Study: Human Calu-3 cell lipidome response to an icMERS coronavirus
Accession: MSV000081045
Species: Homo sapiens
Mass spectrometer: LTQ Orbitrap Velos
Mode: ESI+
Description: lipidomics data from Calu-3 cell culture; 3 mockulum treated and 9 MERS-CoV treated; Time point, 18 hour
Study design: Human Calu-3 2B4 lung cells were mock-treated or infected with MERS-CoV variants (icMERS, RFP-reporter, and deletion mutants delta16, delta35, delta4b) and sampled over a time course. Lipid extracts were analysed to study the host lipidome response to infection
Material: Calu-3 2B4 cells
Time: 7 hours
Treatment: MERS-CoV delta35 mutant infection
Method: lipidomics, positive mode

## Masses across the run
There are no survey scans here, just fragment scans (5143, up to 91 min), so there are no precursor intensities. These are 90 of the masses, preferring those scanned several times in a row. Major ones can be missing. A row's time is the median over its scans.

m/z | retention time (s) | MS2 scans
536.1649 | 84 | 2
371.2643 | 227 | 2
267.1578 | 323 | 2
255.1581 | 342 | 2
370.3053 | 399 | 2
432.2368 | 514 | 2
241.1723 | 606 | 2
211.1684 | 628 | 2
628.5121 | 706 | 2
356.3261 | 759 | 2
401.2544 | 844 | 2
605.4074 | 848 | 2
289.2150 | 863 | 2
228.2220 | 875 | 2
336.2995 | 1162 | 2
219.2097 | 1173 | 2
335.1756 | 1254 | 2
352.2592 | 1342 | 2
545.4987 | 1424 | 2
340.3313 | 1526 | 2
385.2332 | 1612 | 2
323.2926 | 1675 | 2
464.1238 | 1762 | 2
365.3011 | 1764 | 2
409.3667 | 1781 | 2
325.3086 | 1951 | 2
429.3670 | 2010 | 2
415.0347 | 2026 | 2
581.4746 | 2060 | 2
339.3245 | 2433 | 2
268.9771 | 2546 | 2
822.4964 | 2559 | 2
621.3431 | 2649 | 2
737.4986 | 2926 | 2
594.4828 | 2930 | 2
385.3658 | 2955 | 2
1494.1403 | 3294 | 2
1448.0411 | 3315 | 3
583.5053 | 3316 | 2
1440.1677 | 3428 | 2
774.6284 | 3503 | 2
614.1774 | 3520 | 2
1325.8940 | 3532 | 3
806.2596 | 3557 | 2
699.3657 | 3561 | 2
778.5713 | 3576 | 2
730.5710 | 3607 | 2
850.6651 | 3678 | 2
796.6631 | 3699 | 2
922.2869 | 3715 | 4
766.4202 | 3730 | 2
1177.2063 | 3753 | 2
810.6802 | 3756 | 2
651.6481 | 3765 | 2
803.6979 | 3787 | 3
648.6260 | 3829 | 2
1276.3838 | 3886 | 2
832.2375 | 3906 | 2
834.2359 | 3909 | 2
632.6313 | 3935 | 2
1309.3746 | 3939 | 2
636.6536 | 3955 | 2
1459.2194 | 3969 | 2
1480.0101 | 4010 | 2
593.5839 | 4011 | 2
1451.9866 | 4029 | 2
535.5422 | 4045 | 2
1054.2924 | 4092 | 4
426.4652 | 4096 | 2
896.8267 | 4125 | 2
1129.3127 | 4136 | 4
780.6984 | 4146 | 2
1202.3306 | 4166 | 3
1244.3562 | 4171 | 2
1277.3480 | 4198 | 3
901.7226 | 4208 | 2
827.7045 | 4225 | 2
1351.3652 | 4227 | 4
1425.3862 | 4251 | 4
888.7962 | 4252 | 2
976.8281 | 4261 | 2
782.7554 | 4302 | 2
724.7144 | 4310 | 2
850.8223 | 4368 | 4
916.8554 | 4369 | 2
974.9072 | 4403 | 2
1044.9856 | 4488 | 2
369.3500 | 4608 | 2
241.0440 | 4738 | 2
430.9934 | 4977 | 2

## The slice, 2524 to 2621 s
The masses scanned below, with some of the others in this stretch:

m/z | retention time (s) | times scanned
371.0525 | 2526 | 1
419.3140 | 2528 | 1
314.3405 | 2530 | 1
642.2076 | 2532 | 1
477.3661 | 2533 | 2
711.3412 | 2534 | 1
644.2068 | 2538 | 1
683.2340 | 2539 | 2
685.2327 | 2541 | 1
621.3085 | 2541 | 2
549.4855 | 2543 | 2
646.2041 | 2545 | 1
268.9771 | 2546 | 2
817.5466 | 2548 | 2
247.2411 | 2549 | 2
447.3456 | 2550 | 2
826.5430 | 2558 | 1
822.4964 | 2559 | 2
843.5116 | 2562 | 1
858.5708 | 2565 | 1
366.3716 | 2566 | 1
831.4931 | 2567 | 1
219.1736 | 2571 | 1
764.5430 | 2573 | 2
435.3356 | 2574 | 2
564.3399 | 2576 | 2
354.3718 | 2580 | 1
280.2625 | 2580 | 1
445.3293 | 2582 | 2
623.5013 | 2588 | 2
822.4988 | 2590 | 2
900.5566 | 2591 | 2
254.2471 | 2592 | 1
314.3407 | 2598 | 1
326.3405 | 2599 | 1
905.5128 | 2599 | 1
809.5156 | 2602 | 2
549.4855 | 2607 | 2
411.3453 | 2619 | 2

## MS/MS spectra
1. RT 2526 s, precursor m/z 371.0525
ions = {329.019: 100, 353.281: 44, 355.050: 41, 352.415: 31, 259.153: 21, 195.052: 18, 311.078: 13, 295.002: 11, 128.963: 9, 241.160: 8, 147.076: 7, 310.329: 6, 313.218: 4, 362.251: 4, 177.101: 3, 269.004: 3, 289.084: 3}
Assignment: Reads as metal adduct ion. This scan alone may not settle the call.

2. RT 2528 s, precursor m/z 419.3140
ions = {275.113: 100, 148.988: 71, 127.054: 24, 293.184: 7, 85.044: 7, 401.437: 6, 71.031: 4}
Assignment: Composition C26H43O4+; not identified further. This scan alone may not settle the call. Much of the strong signal is not assigned to this ion.

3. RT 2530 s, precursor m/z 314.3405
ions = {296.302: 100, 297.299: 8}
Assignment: Tentative composition C20H44NO+. This scan alone may not settle the call. Much of the strong signal is not assigned to this ion.

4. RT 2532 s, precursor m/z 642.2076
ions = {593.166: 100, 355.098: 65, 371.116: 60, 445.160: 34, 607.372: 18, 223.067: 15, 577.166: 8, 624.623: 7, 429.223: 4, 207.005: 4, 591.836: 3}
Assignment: Reads as siloxane background ion. This scan alone may not settle the call.

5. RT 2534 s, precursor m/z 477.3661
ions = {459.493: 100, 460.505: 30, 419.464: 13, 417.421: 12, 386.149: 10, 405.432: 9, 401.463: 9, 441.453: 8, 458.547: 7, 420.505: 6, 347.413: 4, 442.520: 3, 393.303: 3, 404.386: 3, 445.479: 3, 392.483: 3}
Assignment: Tentative composition C28H49N2O4+. This scan alone may not settle the call.

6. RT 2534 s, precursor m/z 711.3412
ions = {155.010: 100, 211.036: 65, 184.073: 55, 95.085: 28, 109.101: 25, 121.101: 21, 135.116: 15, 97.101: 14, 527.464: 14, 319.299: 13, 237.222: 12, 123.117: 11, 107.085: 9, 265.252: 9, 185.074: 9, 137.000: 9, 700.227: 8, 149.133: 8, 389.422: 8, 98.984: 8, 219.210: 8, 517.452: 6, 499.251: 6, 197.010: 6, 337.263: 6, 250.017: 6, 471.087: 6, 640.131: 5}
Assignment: By mass alone: 149.133 C11H17+, 135.116 C10H15+, 123.117 C9H15+, 121.101 C9H13+, 109.101 C8H13+, 107.085 C8H11+, 97.101 C7H13+, 95.085 C7H11+. No formula scored well. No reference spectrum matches.

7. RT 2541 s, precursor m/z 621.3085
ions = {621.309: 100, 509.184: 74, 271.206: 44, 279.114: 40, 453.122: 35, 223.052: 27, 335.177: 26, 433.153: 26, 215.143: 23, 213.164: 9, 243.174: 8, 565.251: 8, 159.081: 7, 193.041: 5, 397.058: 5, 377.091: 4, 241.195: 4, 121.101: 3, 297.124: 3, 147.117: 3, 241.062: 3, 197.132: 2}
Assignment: Ion C33H51O7P2+, likely [M+H]+ of C33H50O7P2; structure open. Likely class: Benzene and substituted derivatives.
Assigned peaks: m/z 621.309 C33H51O7P2+ precursor; m/z 509.184 C25H35O7P2+ (C8H16 lost); m/z 453.122 C21H27O7P2+ (C12H24 lost); m/z 433.153 C19H31O7P2+ (C14H20 lost); m/z 377.091 C15H23O7P2+; m/z 335.177 C19H28O3P+; m/z 297.124 C15H22O4P+; m/z 279.114 C15H20O3P+; m/z 271.206 C19H27O+; m/z 243.174 C17H23O+; m/z 241.195 C18H25+; m/z 223.052 C11H12O3P+; m/z 215.143 C15H19O+; m/z 213.164 C16H21+; m/z 159.081 C11H11O+; m/z 121.101 C9H13+

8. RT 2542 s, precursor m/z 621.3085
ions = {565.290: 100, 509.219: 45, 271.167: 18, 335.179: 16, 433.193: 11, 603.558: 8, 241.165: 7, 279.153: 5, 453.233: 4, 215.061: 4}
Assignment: Composition C33H51O7P2+; not identified further. This scan alone may not settle the call.

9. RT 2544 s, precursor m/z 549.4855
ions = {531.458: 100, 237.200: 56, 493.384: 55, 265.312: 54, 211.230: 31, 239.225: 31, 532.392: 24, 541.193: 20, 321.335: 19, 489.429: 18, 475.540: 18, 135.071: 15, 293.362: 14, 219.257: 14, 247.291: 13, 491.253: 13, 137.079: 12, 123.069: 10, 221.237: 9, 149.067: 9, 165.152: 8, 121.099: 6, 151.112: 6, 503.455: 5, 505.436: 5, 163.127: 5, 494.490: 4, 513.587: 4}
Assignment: Tentative composition C35H65O4+. This scan alone may not settle the call. Much of the strong signal is not assigned to this ion.

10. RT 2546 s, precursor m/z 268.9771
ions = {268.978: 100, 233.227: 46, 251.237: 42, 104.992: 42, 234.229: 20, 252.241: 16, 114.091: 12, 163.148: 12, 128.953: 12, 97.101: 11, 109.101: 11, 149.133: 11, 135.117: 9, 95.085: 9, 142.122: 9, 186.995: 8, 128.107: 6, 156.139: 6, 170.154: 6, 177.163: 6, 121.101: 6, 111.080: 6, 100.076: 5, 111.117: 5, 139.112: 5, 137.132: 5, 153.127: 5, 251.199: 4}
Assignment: No formula scored well. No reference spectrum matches.

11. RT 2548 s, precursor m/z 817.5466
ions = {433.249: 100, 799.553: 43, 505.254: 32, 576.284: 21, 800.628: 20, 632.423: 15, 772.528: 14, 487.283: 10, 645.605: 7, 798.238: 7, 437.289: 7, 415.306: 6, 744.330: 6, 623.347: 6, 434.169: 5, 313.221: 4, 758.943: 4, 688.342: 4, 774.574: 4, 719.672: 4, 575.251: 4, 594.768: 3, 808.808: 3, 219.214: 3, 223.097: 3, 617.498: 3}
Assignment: Tentative composition C48H73N4O7+. Another ion of the same compound would help confirm this.
Assigned peaks: m/z 772.528 C47H70N3O6+ (CH3NO lost); m/z 576.284 C33H40N2O7+•; m/z 487.283 C32H39O4+; m/z 437.289 C25H41O6+; m/z 433.249 C27H33N2O3+

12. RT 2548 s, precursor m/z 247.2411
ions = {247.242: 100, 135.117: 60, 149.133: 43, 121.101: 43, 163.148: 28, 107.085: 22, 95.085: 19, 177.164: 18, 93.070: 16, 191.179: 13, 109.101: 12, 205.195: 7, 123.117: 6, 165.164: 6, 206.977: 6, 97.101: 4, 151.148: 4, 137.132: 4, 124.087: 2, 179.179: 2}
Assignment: Composition C18H31+; not identified further.
Assigned peaks: m/z 247.242 C18H31+ precursor; m/z 205.195 C15H25+ (C3H6 lost); m/z 191.179 C14H23+ (C4H8 lost); m/z 177.164 C13H21+ (C5H10 lost); m/z 165.164 C12H21+ (C6H10 lost); m/z 163.148 C12H19+ (C6H12 lost); m/z 151.148 C11H19+ (C7H12 lost); m/z 149.133 C11H17+ (C7H14 lost); m/z 137.132 C10H17+ (C8H14 lost); m/z 135.117 C10H15+ (C8H16 lost); m/z 123.117 C9H15+ (C9H16 lost); m/z 121.101 C9H13+ (C9H18 lost); m/z 109.101 C8H13+ (C10H18 lost); m/z 107.085 C8H11+ (C10H20 lost); m/z 97.101 C7H13+ (C11H18 lost); m/z 95.085 C7H11+ (C11H20 lost); m/z 93.070 C7H9+ (C11H22 lost)

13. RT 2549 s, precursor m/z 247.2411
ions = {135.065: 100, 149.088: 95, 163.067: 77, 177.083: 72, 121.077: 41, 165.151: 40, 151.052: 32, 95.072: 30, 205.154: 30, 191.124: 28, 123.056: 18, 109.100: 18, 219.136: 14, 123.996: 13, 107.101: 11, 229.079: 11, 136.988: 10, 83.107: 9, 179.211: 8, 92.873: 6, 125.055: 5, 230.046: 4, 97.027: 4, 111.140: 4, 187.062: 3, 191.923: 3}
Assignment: Composition C18H31+; not identified further. This scan alone may not settle the call. Much of the strong signal is not assigned to this ion.

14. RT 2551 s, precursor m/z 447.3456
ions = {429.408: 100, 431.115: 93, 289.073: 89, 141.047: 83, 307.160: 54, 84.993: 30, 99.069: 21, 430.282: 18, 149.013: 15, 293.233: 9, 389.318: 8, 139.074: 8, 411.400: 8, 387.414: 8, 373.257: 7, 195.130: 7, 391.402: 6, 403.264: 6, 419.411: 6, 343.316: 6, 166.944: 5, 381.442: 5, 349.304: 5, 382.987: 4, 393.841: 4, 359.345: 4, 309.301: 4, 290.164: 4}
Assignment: Tentative composition C28H47O4+. This scan alone may not settle the call. Much of the strong signal is not assigned to this ion.

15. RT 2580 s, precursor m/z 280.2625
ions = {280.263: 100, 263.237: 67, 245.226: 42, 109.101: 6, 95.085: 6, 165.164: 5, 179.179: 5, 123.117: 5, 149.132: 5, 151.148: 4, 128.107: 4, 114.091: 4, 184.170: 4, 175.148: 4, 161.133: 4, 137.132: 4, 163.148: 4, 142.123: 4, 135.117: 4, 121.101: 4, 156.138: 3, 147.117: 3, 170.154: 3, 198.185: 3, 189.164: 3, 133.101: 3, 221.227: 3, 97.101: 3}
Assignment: Composition C18H34NO+; not identified further. Likely class: Fatty Acyls.
Assigned peaks: m/z 280.263 C18H34NO+ precursor; m/z 263.237 C18H31O+ (NH3 lost); m/z 245.226 C18H29+ (H2O + NH3 lost); m/z 198.185 C12H24NO+ (C6H10 lost); m/z 184.170 C11H22NO+ (C7H12 lost); m/z 179.179 C13H23+ (C5H11NO lost); m/z 170.154 C10H20NO+ (C8H14 lost); m/z 165.164 C12H21+ (C6H13NO lost); m/z 163.148 C12H19+ (C6H15NO lost); m/z 156.138 C9H18NO+ (C9H16 lost); m/z 151.148 C11H19+ (C7H15NO lost); m/z 149.132 C11H17+ (C7H17NO lost); m/z 147.117 C11H15+; m/z 142.123 C8H16NO+ (C10H18 lost); m/z 137.132 C10H17+ (C8H17NO lost); m/z 135.117 C10H15+ (C8H19NO lost); m/z 133.101 C10H13+; m/z 128.107 C7H14NO+ (C11H20 lost); m/z 123.117 C9H15+ (C9H19NO lost); m/z 121.101 C9H13+ (C9H21NO lost); m/z 114.091 C6H12NO+ (C12H22 lost); m/z 109.101 C8H13+ (C10H21NO lost); m/z 95.085 C7H11+ (C11H23NO lost)

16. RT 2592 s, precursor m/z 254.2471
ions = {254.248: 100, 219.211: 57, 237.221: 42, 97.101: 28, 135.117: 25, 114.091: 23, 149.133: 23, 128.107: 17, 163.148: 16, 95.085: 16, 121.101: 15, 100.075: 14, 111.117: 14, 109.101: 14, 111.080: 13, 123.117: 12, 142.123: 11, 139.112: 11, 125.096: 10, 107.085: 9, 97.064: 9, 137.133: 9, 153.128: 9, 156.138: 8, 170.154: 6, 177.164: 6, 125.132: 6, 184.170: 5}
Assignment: Ion C16H32NO+, likely [M+H]+ of C16H31NO; structure open. Likely class: Fatty Acyls.
Assigned peaks: m/z 254.248 C16H32NO+ precursor; m/z 237.221 C16H29O+ (NH3 lost); m/z 219.211 C16H27+ (H2O + NH3 lost); m/z 184.170 C11H22NO+ (C5H10 lost); m/z 177.164 C13H21+; m/z 170.154 C10H20NO+ (C6H12 lost); m/z 156.138 C9H18NO+ (C7H14 lost); m/z 153.128 C10H17O+ (C6H15N lost); m/z 142.123 C8H16NO+ (C8H16 lost); m/z 139.112 C9H15O+ (C7H17N lost); m/z 137.133 C10H17+ (C6H15NO lost); m/z 135.117 C10H15+; m/z 128.107 C7H14NO+ (C9H18 lost); m/z 125.132 C9H17+ (C7H15NO lost); m/z 125.096 C8H13O+ (C8H19N lost); m/z 123.117 C9H15+ (C7H17NO lost); m/z 121.101 C9H13+; m/z 114.091 C6H12NO+ (C10H20 lost); m/z 111.117 C8H15+ (C8H17NO lost); m/z 111.080 C7H11O+ (C9H21N lost); m/z 109.101 C8H13+ (C8H19NO lost); m/z 107.085 C8H11+; m/z 100.075 C5H10NO+ (C11H22 lost); m/z 97.101 C7H13+ (C9H19NO lost); m/z 97.064 C6H9O+ (C10H23N lost); m/z 95.085 C7H11+ (C9H21NO lost)

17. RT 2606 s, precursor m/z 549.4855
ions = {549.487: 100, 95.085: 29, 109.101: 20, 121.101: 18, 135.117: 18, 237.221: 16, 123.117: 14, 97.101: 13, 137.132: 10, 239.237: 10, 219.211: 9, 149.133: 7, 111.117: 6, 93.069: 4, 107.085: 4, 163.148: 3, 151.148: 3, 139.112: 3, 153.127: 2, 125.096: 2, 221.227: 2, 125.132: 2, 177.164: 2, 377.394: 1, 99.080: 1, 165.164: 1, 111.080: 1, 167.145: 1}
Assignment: Composition C35H65O4+; not identified further. Likely class: Glycerolipids.
Assigned peaks: m/z 549.487 C35H65O4+ precursor; m/z 239.237 C16H31O+; m/z 237.221 C16H29O+; m/z 221.227 C16H29+; m/z 219.211 C16H27+; m/z 177.164 C13H21+; m/z 165.164 C12H21+; m/z 163.148 C12H19+; m/z 153.127 C10H17O+; m/z 151.148 C11H19+; m/z 149.133 C11H17+; m/z 139.112 C9H15O+; m/z 137.132 C10H17+; m/z 135.117 C10H15+; m/z 125.132 C9H17+; m/z 125.096 C8H13O+; m/z 123.117 C9H15+; m/z 121.101 C9H13+; m/z 111.117 C8H15+; m/z 109.101 C8H13+; m/z 107.085 C8H11+; m/z 99.080 C6H11O+; m/z 97.101 C7H13+; m/z 95.085 C7H11+; m/z 93.069 C7H9+

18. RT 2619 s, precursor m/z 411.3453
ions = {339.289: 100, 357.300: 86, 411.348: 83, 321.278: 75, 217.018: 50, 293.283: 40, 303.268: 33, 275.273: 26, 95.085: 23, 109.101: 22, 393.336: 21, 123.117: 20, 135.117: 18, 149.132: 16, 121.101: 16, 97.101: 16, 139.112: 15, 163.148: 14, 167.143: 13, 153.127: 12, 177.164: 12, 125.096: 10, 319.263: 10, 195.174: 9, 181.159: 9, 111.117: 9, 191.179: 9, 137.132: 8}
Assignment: Tentative composition C25H47O4+.
Assigned peaks: m/z 411.348 C25H47O4+ precursor; m/z 393.336 C25H45O3+ (H2O lost); m/z 357.300 C21H41O4+ (C4H6 lost); m/z 339.289 C21H39O3+ (C4H8O lost); m/z 321.278 C21H37O2+ (C4H10O2 lost); m/z 293.283 C20H37O+ (C5H10O3 lost); m/z 275.273 C20H35+ (C5H12O4 lost); m/z 195.174 C13H23O+; m/z 191.179 C14H23+; m/z 181.159 C12H21O+; m/z 177.164 C13H21+; m/z 167.143 C11H19O+; m/z 163.148 C12H19+; m/z 153.127 C10H17O+; m/z 149.132 C11H17+; m/z 139.112 C9H15O+; m/z 137.132 C10H17+; m/z 135.117 C10H15+; m/z 125.096 C8H13O+; m/z 123.117 C9H15+; m/z 121.101 C9H13+; m/z 111.117 C8H15+; m/z 109.101 C8H13+; m/z 97.101 C7H13+; m/z 95.085 C7H11+

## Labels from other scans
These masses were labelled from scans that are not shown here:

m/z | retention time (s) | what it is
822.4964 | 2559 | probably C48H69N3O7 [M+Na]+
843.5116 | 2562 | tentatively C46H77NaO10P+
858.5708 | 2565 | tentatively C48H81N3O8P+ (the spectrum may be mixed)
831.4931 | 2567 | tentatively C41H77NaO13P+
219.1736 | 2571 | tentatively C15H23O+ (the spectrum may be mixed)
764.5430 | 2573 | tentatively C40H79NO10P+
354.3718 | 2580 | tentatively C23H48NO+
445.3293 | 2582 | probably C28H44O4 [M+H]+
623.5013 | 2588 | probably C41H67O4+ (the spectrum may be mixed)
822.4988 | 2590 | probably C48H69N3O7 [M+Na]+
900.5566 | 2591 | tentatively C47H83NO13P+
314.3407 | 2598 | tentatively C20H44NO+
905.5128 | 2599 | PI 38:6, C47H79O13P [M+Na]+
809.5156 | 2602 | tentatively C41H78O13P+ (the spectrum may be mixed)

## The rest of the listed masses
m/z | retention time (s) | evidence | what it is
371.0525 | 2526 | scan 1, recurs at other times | probably a metal adduct ion (perhaps background, or a peak's tail)
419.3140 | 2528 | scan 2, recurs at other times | probably C26H43O4+ (the spectrum may be mixed) (perhaps background, or a peak's tail)
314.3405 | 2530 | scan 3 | tentatively C20H44NO+ (the spectrum may be mixed)
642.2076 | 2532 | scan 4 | probably a siloxane background ion
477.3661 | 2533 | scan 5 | tentatively C28H49N2O4+
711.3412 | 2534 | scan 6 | unknown
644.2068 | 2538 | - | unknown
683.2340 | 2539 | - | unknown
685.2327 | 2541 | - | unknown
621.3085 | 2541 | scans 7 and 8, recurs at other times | probably C33H50O7P2 [M+H]+ (perhaps background, or a peak's tail)
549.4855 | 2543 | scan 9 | tentatively C35H65O4+ (the spectrum may be mixed)
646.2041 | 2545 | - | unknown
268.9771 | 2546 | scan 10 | unknown
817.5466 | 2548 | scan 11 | tentatively C48H73N4O7+
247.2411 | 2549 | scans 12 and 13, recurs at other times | C18H31+ (perhaps background, or a peak's tail)
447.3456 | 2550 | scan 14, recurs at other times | tentatively C28H47O4+ (the spectrum may be mixed) (perhaps background, or a peak's tail)
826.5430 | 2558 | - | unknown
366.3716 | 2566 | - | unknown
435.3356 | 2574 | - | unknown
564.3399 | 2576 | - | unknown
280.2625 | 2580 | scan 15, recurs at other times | C18H34NO+ (perhaps background, or a peak's tail)
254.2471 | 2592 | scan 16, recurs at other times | probably C16H31NO [M+H]+ (perhaps background, or a peak's tail)
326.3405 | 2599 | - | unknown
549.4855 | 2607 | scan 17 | C35H65O4+
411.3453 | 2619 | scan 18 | tentatively C25H47O4+